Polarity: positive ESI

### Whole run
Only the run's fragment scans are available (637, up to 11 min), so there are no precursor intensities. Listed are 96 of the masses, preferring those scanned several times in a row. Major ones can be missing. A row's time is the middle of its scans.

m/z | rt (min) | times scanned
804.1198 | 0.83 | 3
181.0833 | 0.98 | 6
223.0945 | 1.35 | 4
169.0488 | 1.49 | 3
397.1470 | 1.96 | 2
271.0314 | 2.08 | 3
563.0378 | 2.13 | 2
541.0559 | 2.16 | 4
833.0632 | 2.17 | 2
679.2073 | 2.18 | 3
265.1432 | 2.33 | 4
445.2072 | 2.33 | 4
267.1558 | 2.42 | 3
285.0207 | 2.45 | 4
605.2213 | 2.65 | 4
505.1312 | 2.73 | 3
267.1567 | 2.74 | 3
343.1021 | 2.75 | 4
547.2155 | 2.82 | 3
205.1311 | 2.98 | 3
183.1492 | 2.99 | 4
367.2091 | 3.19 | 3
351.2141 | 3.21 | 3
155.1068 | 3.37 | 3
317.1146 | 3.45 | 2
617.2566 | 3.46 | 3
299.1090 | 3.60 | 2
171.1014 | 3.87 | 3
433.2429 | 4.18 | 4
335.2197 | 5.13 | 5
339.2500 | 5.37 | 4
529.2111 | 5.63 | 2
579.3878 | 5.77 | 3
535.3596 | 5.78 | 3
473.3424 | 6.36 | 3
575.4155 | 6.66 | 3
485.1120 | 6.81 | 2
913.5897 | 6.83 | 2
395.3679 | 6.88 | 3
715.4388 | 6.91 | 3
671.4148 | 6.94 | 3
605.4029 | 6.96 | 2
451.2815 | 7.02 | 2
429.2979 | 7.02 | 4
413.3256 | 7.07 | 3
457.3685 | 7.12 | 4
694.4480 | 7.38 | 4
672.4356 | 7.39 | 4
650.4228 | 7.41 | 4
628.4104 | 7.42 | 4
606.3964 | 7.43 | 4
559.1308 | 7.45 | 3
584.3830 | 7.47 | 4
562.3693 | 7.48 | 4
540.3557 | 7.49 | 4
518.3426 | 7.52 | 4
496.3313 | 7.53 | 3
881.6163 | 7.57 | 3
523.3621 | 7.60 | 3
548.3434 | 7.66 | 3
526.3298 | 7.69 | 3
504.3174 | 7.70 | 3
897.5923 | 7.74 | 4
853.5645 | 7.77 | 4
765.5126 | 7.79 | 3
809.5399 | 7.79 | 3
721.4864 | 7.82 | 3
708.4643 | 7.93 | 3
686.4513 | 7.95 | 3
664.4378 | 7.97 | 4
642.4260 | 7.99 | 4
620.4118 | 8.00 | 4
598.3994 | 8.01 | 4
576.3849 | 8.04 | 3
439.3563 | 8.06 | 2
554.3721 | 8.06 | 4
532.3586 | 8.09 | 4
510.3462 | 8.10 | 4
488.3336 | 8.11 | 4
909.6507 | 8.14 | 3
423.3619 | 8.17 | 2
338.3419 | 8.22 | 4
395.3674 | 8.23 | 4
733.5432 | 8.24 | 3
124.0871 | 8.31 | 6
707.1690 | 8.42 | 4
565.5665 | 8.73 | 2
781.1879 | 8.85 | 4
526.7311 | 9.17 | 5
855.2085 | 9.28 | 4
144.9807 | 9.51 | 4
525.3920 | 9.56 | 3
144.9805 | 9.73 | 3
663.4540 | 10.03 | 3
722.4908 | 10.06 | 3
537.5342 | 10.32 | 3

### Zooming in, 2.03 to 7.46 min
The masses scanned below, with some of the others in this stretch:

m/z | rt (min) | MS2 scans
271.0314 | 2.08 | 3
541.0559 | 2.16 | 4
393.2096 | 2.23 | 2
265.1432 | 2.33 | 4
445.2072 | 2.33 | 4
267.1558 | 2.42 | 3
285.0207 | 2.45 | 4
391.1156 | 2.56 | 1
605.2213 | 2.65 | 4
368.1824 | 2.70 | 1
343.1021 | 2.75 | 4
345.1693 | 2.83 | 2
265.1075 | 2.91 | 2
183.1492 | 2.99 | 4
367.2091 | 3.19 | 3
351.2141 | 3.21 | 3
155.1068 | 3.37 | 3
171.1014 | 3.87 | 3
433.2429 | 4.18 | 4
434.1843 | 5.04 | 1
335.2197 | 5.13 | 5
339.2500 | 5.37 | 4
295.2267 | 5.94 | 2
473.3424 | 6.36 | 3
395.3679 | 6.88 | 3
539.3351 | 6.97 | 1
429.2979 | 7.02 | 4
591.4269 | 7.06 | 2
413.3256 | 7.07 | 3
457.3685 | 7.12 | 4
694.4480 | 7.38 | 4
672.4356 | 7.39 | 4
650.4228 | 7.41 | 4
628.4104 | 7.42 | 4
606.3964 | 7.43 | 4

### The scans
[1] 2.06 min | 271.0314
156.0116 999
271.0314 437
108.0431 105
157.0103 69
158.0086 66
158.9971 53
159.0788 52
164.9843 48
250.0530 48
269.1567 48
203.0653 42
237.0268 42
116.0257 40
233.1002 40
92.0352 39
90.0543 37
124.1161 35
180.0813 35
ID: [M+H]+ of C9H10N4O2S2: sulfamethizole, Cc1nnc(NS(=O)(=O)c2ccc(N)cc2)s1.
Ranked candidates for C9H10N4O2S2 [M+H]+:
  sulfamethizole, Cc1nnc(NS(=O)(=O)c2ccc(N)cc2)s1: 91%
  something else: 9%
Annotated peaks:
  271.0314: C9H11N4O2S2+ precursor
  158.0086: C6H8NS2+ (C3H3N3O2 lost)
  156.0116: C6H6NO2S+ from *S(=O)(=O)c1ccc(N)cc1
  108.0431: C4H4N4+•

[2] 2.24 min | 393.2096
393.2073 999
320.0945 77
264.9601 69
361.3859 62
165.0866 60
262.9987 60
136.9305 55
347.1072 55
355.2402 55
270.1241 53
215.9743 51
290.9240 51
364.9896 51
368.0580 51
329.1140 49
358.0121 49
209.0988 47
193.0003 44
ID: Ion formula C16H34NaO9+; adduct and structure open. This ion alone may not settle the call.

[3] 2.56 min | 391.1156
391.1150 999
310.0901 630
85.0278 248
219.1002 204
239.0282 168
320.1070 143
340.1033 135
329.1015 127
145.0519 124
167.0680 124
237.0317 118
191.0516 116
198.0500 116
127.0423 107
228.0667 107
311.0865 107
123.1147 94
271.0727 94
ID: Ion formula probably C21H20NaO6+. This scan alone may not settle the call.

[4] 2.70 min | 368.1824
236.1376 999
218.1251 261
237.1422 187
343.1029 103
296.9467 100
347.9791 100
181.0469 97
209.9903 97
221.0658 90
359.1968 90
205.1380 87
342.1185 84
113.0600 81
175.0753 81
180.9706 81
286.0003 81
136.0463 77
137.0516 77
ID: Ion formula C17H26N3O6+; adduct and structure open. This scan alone may not settle the call.

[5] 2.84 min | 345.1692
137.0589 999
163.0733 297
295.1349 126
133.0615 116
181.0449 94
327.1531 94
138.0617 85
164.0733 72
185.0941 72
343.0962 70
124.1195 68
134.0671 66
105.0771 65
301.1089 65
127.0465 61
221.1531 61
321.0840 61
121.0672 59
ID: Ion formula C20H25O5+; adduct and structure open.
Ranked candidates:
  Secoisolariciresinol, COc1cc(CC(CO)C(CO)Cc2ccc(O)c(OC)c2)ccc1O as [M+H-H2O]+: 21%
  3,4-Divanillyltetrahydrofuran, COc1cc(CC2COCC2Cc2ccc(O)c(OC)c2)ccc1O as [M+H]+: 8%
  C=CCC1CC2(C(C)Cc3ccc(OC)c(O)c3)OCOC2=CC1=O as [M+H]+: 3%
  something else: 68%
Annotated peaks:
  221.1531: C14H21O2+ (C6H4O3 lost)
  137.0589: C8H9O2+

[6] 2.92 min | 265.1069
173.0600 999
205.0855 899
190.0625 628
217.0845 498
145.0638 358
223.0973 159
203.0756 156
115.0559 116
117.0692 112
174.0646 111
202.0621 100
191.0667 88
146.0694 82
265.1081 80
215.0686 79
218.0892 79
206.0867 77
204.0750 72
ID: Ion formula C14H17O5+; adduct and structure open.
Annotated peaks:
  265.1081: C14H17O5+ precursor
  217.0845: C13H13O3+ (CH4O2 lost)
  205.0855: C12H13O3+ (C2H4O2 lost)
  190.0625: C11H10O3+•
  173.0600: C11H9O2+ (C3H8O3 lost)
  145.0638: C10H9O+ (C4H8O4 lost)
  117.0692: C9H9+ (C5H8O5 lost)

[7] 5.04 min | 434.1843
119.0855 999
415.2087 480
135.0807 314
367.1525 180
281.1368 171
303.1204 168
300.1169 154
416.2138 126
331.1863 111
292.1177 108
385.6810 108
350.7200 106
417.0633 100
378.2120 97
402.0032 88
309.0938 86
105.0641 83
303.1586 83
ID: Fragments with one fitting formula: 135.0807 C9H11O+, 119.0855 C9H11+. No confident formula. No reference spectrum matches.

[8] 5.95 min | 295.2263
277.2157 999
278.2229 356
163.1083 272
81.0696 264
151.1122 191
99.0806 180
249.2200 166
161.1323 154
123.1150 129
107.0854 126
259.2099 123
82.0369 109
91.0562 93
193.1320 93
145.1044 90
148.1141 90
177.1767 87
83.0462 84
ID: Ion formula C18H31O3+; adduct and structure open.
Annotated peaks:
  278.2229: C18H30O2+•
  277.2157: C18H29O2+ (H2O lost)
  249.2200: C17H29O+ (CH2O2 lost)
  161.1323: C12H17+ (C6H14O3 lost)
  151.1122: C10H15O+ (C8H16O2 lost)
  107.0854: C8H11+ (C10H20O3 lost)
  99.0806: C6H11O+ (C12H20O2 lost)
  81.0696: C6H9+

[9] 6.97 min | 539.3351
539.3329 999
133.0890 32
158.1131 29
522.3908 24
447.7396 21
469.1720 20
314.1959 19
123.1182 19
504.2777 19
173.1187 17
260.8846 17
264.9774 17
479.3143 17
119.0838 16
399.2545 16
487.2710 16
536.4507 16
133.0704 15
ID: Ion formula probably C31H48NaO6+.

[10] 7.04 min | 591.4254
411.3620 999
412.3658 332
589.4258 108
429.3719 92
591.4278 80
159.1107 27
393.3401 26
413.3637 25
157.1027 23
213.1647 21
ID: C35H59O7+; most likely C35H58O7 as [M+H]+. No structure assigned.
Ranked candidates for C35H58O7 [M+H]+:
  CCC(CCC(C)C1CCC2C3C(=O)C=C4CC(OC5OC(CO)C(O)C(O)C5O)CCC4(C)C3CCC12C)C(C)C: 47%
  something else: 53%
Annotated peaks:
  591.4278: C35H59O7+ precursor
  429.3719: C29H49O2+ (C6H10O5 lost)
  411.3620: C29H47O+ (C6H12O6 lost)

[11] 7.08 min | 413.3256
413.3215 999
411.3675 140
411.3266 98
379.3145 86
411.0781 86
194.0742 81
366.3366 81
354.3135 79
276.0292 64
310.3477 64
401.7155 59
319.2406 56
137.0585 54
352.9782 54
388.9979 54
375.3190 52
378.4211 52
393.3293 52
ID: Ion formula probably C22H46NaO5+. This ion alone may not settle the call.

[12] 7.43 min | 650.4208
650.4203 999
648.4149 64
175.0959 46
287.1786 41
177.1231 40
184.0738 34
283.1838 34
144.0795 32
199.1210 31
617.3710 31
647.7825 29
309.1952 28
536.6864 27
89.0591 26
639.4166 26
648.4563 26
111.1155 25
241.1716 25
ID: Level 3: PC O-28:7 | C36H60NO7P | [M+H]+.
Annotated peaks:
  650.4203: C36H61NO7P+ precursor
  287.1786: C22H23+
  184.0738: C5H15NO4P+
  175.0959: C8H15O4+

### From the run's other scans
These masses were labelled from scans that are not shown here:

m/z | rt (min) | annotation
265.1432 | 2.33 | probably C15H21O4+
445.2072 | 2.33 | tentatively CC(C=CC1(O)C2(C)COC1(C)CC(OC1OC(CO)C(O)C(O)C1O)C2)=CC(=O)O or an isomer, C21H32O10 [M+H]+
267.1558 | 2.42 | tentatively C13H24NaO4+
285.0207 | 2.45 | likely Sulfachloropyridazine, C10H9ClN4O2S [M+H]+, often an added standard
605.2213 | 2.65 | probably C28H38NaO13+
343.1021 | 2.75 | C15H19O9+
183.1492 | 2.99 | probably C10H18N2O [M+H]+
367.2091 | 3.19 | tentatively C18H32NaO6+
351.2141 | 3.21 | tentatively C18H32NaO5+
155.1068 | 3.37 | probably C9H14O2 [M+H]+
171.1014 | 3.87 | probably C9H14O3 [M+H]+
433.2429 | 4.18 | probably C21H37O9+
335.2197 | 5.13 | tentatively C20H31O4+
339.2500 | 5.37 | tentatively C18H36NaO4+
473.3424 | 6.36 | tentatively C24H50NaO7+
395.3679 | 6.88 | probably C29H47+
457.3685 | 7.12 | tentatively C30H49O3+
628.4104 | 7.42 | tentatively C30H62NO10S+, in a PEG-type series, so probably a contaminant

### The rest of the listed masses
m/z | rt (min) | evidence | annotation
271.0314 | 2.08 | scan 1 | sulfamethizole, C9H10N4O2S2 [M+H]+, often an added standard
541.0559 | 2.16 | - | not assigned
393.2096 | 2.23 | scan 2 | probably C16H34NaO9+
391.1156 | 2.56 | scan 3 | tentatively C21H20NaO6+
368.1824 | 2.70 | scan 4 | probably C17H26N3O6+
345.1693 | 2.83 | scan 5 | C20H25O5+
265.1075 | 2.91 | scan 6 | C14H17O5+
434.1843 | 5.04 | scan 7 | not assigned
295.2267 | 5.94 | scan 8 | C18H31O3+
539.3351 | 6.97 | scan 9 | tentatively C31H48NaO6+, in a PEG-type series, so probably a contaminant
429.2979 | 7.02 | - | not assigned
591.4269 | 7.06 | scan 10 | probably C35H58O7 [M+H]+
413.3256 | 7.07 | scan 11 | tentatively C22H46NaO5+
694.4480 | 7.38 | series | probably a PEG-type polymer or detergent, in a series with steps of C2H4O
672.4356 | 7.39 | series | probably a PEG-type polymer or detergent, in a series with steps of C2H4O
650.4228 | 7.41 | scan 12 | PC O-28:7, C36H60NO7P [M+H]+, though it lies in a PEG-type series
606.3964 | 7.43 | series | probably a PEG-type polymer or detergent, in a series with steps of C2H4O